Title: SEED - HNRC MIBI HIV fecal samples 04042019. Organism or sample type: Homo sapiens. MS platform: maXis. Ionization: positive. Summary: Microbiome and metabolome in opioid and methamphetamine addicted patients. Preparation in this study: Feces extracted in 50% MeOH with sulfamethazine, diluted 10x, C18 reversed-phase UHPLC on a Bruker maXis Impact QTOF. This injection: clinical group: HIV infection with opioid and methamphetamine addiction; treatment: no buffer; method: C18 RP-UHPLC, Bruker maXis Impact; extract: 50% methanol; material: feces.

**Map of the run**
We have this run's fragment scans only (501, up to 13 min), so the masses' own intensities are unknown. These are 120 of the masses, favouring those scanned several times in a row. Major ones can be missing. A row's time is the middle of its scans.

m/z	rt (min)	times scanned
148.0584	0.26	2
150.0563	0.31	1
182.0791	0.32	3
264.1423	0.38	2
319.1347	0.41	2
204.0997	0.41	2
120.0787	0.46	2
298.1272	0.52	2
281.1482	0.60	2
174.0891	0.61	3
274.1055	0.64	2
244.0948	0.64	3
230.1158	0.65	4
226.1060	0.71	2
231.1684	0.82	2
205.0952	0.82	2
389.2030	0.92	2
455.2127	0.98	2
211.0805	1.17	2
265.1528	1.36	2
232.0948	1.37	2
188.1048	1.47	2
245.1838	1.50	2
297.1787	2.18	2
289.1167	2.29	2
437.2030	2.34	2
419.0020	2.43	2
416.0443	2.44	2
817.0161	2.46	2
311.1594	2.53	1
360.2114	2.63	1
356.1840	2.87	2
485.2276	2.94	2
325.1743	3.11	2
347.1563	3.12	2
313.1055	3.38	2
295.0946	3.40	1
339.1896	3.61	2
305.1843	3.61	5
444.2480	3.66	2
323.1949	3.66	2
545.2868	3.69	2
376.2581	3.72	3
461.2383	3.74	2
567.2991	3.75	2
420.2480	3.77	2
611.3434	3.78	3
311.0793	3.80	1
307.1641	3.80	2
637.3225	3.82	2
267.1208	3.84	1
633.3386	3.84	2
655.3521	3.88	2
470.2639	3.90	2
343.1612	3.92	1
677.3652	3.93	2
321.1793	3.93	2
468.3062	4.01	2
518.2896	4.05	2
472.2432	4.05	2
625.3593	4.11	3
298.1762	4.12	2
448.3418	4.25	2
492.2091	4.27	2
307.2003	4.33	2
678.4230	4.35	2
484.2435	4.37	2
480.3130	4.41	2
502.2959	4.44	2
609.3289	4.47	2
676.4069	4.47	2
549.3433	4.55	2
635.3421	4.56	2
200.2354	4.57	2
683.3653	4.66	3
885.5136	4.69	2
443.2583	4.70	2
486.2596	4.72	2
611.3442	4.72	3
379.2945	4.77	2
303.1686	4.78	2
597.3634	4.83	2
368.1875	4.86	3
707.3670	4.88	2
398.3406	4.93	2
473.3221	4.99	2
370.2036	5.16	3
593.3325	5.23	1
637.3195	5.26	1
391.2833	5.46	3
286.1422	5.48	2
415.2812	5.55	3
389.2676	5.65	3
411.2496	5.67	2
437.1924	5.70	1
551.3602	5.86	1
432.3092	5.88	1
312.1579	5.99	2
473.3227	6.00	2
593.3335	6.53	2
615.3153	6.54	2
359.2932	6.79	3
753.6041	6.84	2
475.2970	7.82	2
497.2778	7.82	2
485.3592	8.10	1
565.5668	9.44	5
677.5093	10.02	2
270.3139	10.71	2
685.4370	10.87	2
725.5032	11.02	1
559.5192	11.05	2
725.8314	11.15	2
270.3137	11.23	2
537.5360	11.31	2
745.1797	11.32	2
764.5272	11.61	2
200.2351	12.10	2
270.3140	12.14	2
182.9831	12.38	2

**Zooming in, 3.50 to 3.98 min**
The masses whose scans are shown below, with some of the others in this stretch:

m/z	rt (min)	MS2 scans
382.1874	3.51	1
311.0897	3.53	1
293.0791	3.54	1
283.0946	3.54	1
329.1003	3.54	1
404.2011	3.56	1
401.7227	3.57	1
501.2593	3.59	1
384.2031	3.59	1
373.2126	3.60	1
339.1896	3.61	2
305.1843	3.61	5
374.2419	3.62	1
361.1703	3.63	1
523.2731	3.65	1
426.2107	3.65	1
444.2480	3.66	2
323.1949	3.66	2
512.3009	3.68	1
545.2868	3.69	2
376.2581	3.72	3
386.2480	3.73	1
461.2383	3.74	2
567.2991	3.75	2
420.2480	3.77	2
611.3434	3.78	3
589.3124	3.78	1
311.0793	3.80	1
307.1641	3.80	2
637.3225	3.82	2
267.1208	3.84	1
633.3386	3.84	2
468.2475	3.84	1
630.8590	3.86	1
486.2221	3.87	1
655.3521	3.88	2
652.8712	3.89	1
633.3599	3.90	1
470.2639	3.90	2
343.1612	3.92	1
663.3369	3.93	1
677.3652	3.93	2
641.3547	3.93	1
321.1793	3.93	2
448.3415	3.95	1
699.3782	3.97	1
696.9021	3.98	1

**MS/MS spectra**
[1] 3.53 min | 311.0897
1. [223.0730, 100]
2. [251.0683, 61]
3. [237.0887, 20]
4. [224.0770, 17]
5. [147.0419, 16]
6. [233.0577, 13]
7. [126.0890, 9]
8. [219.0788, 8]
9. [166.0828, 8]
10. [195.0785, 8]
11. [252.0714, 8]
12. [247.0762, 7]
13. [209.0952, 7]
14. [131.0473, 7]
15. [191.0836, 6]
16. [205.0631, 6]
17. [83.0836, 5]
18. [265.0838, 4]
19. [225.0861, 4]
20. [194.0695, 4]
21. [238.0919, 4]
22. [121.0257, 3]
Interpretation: Ion formula C18H15O5+; adduct and structure open.
Fragment ions: 131.0473 C9H7O+ | 147.0419 C9H7O2+ | 191.0836 C15H11+ | 195.0785 C14H11O+ | 205.0631 C15H9O+ | 219.0788 C16H11O+ | 223.0730 C15H11O2+ | 233.0577 C16H9O2+ | 237.0887 C16H13O2+ | 251.0683 C16H11O3+ | 265.0838 C17H13O3+

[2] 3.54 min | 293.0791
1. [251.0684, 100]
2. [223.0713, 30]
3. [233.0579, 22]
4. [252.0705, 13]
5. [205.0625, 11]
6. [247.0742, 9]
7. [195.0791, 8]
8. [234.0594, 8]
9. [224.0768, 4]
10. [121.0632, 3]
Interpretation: C18H13O4+; most likely C18H12O4 as [M+H]+. No structure assigned.
Fragment ions: 195.0791 C14H11O+ | 205.0625 C15H9O+ | 233.0579 C16H9O2+ | 247.0742 C17H11O2+ | 251.0684 C16H11O3+
Ranked candidates for C18H12O4 [M+H]+: 0.13 CC(=O)Oc1ccc2c3c1C1OC1c1cccc(c1-3)C1OC21 | 0.87 not listed

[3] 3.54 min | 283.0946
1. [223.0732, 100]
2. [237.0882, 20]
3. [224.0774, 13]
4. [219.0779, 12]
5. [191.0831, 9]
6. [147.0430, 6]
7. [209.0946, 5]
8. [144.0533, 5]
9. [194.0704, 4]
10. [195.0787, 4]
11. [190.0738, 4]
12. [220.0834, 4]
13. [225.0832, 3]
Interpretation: Ion formula C17H15O4+; adduct and structure open.
Fragment ions: 147.0430 C9H7O2+ | 191.0831 C15H11+ | 209.0946 C15H13O+ | 219.0779 C16H11O+ | 223.0732 C15H11O2+ | 237.0882 C16H13O2+

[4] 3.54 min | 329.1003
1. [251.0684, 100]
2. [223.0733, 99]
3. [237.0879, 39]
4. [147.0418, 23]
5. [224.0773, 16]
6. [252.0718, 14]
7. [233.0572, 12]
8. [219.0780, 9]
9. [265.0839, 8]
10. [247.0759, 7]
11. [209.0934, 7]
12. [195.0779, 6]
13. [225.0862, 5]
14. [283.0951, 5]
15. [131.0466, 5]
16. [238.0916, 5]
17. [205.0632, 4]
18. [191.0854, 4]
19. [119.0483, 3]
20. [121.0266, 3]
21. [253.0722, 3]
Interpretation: C18H17O6+; most likely C18H16O6 as [M+H]+. No structure assigned.
Fragment ions: 147.0418 C9H7O2+ | 195.0779 C14H11O+ | 205.0632 C15H9O+ | 209.0934 C15H13O+ | 219.0780 C16H11O+ | 223.0733 C15H11O2+ | 233.0572 C16H9O2+ | 237.0879 C16H13O2+ | 251.0684 C16H11O3+ | 265.0839 C17H13O3+ | 283.0951 C17H15O4+

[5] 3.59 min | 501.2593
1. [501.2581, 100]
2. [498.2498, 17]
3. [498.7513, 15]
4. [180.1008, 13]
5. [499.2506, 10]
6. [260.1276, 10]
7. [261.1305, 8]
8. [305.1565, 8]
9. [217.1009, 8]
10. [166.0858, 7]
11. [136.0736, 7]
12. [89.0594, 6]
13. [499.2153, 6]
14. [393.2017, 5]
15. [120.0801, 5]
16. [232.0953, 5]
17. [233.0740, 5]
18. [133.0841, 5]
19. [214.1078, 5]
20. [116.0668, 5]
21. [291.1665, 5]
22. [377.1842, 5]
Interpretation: Low-mass fragments fit 120.0801 C8H10N+, 89.0594 C4H9O2+. Commonly read as 120.0801 (phenylalanine immonium), 89.0594 (polyethylene glycol unit), though other structures fit.

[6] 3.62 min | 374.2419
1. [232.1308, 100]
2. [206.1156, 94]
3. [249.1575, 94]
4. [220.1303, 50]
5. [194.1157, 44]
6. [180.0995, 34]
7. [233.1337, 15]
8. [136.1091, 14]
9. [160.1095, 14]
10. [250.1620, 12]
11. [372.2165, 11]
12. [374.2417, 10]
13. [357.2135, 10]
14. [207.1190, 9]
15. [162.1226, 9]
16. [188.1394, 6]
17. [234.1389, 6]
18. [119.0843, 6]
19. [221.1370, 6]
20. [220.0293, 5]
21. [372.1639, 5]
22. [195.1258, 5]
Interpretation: C21H32N3O3+; most likely C21H31N3O3 as [M+H]+. No structure assigned.
Fragment ions: 119.0843 C9H11+ | 160.1095 C11H14N+ | 162.1226 C6H16N3O2+ | 180.0995 C10H14NO2+ | 194.1157 C11H16NO2+ | 206.1156 C12H16NO2+ | 220.1303 C13H18NO2+ | 232.1308 C14H18NO2+ | 249.1575 C14H21N2O2+ | 357.2135 C21H29N2O3+ | 374.2417 C21H32N3O3+ precursor

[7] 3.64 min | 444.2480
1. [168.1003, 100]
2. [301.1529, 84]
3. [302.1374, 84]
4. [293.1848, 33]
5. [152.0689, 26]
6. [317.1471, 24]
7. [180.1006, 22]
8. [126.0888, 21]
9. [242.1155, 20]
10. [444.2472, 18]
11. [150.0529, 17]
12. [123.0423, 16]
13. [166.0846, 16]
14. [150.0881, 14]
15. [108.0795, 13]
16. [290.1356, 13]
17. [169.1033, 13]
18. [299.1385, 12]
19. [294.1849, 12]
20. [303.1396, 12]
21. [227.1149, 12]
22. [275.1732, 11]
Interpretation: Ion formula probably C24H34N3O5+.
Fragment ions: 108.0795 C7H10N+ | 123.0423 C7H7O2+ | 150.0529 C8H8NO2+ | 152.0689 C8H10NO2+ | 166.0846 C9H12NO2+ | 168.1003 C9H14NO2+ | 180.1006 C10H14NO2+ | 227.1149 C14H15N2O+ | 242.1155 C15H16NO2+ | 275.1732 C16H23N2O2+ | 290.1356 C16H20NO4+ | 293.1848 C19H23N3+• | 299.1385 C22H19O+ | 301.1529 C17H21N2O3+ | 302.1374 C17H20NO4+ | 317.1471 C17H21N2O4+ | 444.2472 C24H34N3O5+ precursor

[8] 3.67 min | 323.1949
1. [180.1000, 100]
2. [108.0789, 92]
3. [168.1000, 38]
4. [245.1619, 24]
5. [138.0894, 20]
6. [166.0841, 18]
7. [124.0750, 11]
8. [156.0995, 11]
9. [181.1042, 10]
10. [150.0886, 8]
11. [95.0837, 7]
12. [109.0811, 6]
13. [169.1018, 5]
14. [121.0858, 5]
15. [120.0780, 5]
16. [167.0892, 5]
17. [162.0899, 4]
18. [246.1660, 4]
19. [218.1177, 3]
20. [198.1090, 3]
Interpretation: Ion formula probably C17H27N2O4+.
Fragment ions: 95.0837 C7H11+ | 108.0789 C7H10N+ | 124.0750 C7H10NO+ | 138.0894 C8H12NO+ | 156.0995 C8H14NO2+ | 162.0899 C10H12NO+ | 166.0841 C9H12NO2+ | 168.1000 C9H14NO2+ | 180.1000 C10H14NO2+ | 245.1619 C15H21N2O+

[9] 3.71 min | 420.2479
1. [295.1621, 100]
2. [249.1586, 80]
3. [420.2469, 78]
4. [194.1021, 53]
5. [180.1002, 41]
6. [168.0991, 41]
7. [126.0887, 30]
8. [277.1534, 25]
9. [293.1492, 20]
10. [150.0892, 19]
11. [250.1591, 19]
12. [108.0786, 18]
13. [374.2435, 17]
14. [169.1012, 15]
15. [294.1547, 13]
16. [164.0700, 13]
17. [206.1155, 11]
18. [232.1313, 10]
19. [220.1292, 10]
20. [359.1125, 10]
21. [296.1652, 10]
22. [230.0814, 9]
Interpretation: Ion formula probably C22H34N3O5+.
Fragment ions: 150.0892 C9H12NO+ | 168.0991 C9H14NO2+ | 180.1002 C10H14NO2+ | 194.1021 C10H14N2O2+• | 206.1155 C12H16NO2+ | 232.1313 C14H18NO2+ | 249.1586 C14H21N2O2+ | 277.1534 C15H21N2O3+ | 293.1492 C20H21O2+ | 294.1547 C15H22N2O4+• | 295.1621 C15H23N2O4+ | 420.2469 C22H34N3O5+ precursor

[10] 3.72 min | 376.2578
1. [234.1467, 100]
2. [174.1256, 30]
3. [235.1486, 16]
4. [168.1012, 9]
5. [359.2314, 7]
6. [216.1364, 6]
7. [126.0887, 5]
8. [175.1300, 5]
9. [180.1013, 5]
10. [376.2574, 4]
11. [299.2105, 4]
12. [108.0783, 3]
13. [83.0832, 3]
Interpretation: C21H34N3O3+; most likely C21H33N3O3 as [M+H]+. No structure assigned.
Fragment ions: 174.1256 C12H16N+ | 216.1364 C14H18NO+ | 234.1467 C14H20NO2+ | 359.2314 C21H31N2O3+ | 376.2574 C21H34N3O3+ precursor

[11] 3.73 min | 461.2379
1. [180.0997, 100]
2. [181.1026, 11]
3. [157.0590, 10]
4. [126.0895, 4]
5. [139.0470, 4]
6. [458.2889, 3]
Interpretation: Tentative formulas, best first: C23H33N4O6+ 0.13. Low-mass fragments fit 157.0590 C6H9N2O3+.

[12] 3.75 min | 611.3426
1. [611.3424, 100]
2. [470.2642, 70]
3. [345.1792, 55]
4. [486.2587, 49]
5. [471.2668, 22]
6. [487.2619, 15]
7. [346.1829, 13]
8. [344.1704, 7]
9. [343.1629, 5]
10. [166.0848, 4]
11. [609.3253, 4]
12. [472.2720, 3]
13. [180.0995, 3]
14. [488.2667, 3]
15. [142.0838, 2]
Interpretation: Tentative formulas, best first: C33H47N4O7+ 0.13.

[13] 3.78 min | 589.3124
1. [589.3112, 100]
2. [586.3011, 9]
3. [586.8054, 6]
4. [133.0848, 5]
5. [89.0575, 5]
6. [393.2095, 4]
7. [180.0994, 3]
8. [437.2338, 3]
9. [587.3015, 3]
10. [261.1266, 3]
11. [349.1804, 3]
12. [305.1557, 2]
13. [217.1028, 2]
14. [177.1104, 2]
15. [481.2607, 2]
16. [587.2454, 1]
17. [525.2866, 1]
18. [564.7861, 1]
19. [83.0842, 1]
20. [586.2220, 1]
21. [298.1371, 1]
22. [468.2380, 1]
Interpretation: Low-mass fragments fit 133.0848 C6H13O3+, 83.0842 C6H11+. Commonly read as 133.0848 (polyethylene glycol unit), though other structures fit.

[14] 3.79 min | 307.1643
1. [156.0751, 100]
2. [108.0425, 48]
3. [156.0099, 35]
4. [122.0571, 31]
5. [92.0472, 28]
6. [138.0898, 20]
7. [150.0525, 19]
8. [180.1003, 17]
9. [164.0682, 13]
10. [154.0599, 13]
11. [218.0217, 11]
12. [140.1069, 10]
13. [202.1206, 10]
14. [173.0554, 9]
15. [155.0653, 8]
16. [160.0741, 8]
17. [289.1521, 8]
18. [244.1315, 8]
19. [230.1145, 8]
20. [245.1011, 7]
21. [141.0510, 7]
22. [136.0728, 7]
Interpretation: Ion formula C16H23N2O4+; adduct and structure open. A better scan would help confirm this.

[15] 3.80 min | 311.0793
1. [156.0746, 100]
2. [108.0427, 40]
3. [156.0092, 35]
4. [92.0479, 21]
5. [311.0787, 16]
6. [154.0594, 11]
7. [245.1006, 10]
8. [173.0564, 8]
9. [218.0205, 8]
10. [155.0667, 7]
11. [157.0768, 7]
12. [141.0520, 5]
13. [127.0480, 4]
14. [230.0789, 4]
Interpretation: Likely Sulfadimethoxine, COc1cc(NS(=O)(=O)c2ccc(N)cc2)nc(OC)n1 (C12H14N4O4S, [M+H]+).
Fragment ions: 92.0479 C6H6N+ from *c1ccc(N)cc1 | 108.0427 C6H6NO+ | 154.0594 C6H8N3O2+ from *Nc1cc(OC)nc(OC)n1 | 156.0092 C6H6NO2S+ from *S(=O)(=O)c1ccc(N)cc1 | 156.0746 C6H10N3O2+ from *Nc1cc(OC)nc(OC)n1 | 218.0205 C6H8N3O4S+ from *S(=O)(=O)Nc1cc(OC)nc(OC)n1 | 245.1006 C12H13N4O2+ | 311.0787 C12H15N4O4S+ precursor
Ranked candidates for C12H14N4O4S [M+H]+: 0.79 Sulfadimethoxine, COc1cc(NS(=O)(=O)c2ccc(N)cc2)nc(OC)n1 | 0.09 sulphamoprine, COc1cc(OC)nc(NS(=O)(=O)c2ccc(N)cc2)n1 | 0.05 Sulfadoxine, COc1ncnc(NS(=O)(=O)c2ccc(N)cc2)c1OC | 0.07 not listed

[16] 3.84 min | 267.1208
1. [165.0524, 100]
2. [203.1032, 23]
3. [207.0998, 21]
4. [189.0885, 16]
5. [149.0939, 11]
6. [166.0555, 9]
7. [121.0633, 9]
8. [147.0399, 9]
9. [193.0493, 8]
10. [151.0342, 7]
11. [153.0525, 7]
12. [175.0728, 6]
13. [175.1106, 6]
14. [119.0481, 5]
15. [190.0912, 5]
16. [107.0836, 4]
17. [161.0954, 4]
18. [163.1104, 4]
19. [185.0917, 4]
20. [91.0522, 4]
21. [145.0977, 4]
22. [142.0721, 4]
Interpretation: Ion formula C14H19O5+; adduct and structure open.
Fragment ions: 107.0836 C8H11+ | 119.0481 C8H7O+ | 121.0633 C8H9O+ | 149.0939 C10H13O+ | 153.0525 C8H9O3+ | 163.1104 C11H15O+ | 165.0524 C9H9O3+ | 175.0728 C11H11O2+ | 175.1106 C12H15O+ | 189.0885 C12H13O2+ | 203.1032 C13H15O2+ | 207.0998 C12H15O3+

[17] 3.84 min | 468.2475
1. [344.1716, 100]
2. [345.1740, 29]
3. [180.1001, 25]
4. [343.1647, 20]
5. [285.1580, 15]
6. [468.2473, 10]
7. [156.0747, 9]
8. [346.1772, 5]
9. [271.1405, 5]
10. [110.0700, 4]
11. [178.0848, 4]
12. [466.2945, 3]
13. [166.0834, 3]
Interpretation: Ion formula C26H34N3O5+; adduct and structure open. Possibly formed in the source.
Fragment ions: 110.0700 C5H8N3+ | 156.0747 C6H10N3O2+ | 178.0848 C10H12NO2+ | 180.1001 C10H14NO2+ | 271.1405 C16H19N2O2+ | 285.1580 C17H21N2O2+ | 343.1647 C24H23O2+ | 468.2473 C26H34N3O5+ precursor

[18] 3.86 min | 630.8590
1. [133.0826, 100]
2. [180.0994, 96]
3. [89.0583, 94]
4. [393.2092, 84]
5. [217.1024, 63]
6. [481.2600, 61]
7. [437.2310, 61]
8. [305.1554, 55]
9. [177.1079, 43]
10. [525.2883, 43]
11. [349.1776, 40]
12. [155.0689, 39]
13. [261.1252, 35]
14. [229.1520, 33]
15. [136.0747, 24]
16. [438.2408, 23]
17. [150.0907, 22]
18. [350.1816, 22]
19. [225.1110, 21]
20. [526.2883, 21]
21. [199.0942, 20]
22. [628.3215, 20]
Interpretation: Low-mass fragments fit 155.0689 C8H11O3+, 150.0907 C9H12NO+, 136.0747 C8H10NO+, 89.0583 C4H9O2+. Commonly read as 136.0747 (tyrosine immonium), 89.0583 (polyethylene glycol unit), though other structures fit.

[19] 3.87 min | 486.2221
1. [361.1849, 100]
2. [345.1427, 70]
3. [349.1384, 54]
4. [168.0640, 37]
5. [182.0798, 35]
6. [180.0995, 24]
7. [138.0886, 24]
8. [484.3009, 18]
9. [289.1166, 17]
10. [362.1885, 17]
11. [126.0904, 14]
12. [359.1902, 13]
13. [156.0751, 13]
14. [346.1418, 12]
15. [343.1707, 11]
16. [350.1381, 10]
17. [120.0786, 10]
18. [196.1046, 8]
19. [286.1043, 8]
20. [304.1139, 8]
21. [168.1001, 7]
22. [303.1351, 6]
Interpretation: Tentative formulas, best first: C25H32N3O7+ 0.10. Low-mass fragments fit 168.0640 C8H10NO3+, 126.0904 C7H12NO+.

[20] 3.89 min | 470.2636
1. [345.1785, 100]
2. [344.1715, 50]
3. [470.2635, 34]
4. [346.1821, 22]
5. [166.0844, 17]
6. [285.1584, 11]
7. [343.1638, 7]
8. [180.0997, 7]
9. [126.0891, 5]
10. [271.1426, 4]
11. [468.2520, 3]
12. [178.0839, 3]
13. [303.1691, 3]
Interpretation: Tentative formulas, best first: C26H36N3O5+ 0.28.

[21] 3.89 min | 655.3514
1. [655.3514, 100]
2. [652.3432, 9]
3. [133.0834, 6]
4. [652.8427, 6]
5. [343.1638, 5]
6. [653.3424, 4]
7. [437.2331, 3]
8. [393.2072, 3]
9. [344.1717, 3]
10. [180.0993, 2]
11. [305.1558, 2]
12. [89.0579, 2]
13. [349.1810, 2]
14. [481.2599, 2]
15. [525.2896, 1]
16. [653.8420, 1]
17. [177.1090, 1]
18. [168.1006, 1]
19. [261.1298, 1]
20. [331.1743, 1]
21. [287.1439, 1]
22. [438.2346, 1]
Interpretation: Ion formula probably C30H55O15+. A better scan would help confirm this.

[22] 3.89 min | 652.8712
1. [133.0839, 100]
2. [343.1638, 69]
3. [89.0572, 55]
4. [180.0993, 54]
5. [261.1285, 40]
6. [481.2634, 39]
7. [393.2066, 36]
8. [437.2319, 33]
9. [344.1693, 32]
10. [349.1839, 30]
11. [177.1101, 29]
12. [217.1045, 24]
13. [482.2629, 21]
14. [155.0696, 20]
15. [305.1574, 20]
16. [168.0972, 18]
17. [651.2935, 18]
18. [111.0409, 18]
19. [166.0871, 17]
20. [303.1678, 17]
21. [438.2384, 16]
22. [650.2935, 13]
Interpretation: Low-mass fragments fit 155.0696 C8H11O3+.

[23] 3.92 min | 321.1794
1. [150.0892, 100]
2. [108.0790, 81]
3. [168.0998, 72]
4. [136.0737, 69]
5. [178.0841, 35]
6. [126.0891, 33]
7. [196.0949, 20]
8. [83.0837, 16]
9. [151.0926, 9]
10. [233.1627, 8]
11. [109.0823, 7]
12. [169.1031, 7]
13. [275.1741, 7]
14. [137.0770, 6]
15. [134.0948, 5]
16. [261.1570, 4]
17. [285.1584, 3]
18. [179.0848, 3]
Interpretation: Ion formula C17H25N2O4+; adduct and structure open.
Fragment ions: 83.0837 C6H11+ | 108.0790 C7H10N+ | 126.0891 C7H12NO+ | 134.0948 C9H12N+ | 136.0737 C8H10NO+ | 150.0892 C9H12NO+ | 168.0998 C9H14NO2+ | 178.0841 C10H12NO2+ | 196.0949 C10H14NO3+ | 233.1627 C14H21N2O+ | 275.1741 C16H23N2O2+

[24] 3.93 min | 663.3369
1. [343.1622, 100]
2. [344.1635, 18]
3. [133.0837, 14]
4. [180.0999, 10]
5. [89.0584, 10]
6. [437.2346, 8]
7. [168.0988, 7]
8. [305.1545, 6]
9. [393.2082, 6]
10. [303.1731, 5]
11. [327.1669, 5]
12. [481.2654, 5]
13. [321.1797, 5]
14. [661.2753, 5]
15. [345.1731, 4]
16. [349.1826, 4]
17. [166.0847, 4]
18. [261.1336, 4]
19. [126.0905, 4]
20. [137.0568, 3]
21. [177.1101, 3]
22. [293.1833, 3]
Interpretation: C34H48N4NaO8+; most likely C17H24N2O4 as [2M+Na]+. No structure assigned. Another ion of the same compound would help confirm this.
Fragment ions: 180.0999 C10H14NO2+

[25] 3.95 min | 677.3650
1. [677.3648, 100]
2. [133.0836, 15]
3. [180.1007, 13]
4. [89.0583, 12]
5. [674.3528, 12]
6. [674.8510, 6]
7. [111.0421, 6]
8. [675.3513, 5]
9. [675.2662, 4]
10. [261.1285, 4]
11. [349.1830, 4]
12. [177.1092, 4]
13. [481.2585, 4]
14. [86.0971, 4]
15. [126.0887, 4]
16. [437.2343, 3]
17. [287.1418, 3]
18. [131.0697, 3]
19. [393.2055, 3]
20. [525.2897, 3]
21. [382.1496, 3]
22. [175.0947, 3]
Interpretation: Low-mass fragments fit 131.0697 C6H11O3+, 89.0583 C4H9O2+. Commonly read as 89.0583 (polyethylene glycol unit), though other structures fit.

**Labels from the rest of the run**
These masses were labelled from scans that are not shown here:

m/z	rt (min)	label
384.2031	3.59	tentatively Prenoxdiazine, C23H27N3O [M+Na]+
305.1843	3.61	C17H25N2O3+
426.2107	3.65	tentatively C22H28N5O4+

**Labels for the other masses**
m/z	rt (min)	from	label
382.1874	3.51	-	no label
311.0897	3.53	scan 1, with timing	probably [M+H-H2O]+ of the molecule that gives 329.1003 (C18H16O6)
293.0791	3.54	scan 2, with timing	probably [M+H-2H2O]+ of the molecule that gives 329.1003 (C18H16O6)
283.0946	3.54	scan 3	C17H15O4+
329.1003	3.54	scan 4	probably C18H16O6 [M+H]+
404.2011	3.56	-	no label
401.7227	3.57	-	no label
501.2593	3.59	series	probably an ethoxylated polymer, one of a series 44.026 Da apart in neutral mass
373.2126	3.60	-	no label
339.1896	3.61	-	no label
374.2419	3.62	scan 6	probably C21H31N3O3 [M+H]+
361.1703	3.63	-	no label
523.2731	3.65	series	probably an ethoxylated polymer, one of a series 44.026 Da apart in neutral mass
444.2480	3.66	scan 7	tentatively C24H34N3O5+
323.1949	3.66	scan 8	tentatively C17H27N2O4+
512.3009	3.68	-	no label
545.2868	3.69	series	probably an ethoxylated polymer, one of a series 44.026 Da apart in neutral mass
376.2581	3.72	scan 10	probably C21H33N3O3 [M+H]+
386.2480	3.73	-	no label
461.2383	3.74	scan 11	no label
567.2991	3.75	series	probably an ethoxylated polymer, one of a series 44.026 Da apart in neutral mass
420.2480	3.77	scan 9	tentatively C22H34N3O5+
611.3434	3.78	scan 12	no label
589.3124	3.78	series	probably an ethoxylated polymer, one of a series 44.026 Da apart in neutral mass
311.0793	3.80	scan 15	likely Sulfadimethoxine, C12H14N4O4S [M+H]+, often an added standard
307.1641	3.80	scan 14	probably C16H23N2O4+
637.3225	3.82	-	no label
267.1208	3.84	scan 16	C14H19O5+
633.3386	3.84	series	probably an ethoxylated polymer, one of a series 44.026 Da apart in neutral mass
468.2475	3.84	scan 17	probably C26H34N3O5+
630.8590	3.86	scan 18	no label
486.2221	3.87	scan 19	no label
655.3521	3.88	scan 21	tentatively C30H55O15+, in a PEG-type series, so probably a contaminant
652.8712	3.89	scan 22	no label
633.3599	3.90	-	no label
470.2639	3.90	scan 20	no label
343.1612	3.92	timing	probably [M+Na]+ of the molecule that gives 663.3369 (C17H24N2O4)
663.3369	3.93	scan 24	probably C17H24N2O4 [2M+Na]+
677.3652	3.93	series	probably an ethoxylated polymer, one of a series 44.026 Da apart in neutral mass
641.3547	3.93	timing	probably [2M+H]+ of the molecule that gives 663.3369 (C17H24N2O4)
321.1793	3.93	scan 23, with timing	probably [M+H]+ of the molecule that gives 663.3369 (C17H24N2O4)
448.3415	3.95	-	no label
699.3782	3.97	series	probably an ethoxylated polymer, one of a series 44.026 Da apart in neutral mass
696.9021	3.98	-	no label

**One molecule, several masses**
- At 3.54 min, 3 masses probably come from one molecule, C18H16O6: 329.1003 [M+H]+, 311.0897 [M+H-H2O]+ and 293.0791 [M+H-2H2O]+.
- At 3.93 min, 4 masses probably come from one molecule, C17H24N2O4: 663.3369 [2M+Na]+, 321.1793 [M+H]+, 343.1612 [M+Na]+ and 641.3547 [2M+H]+.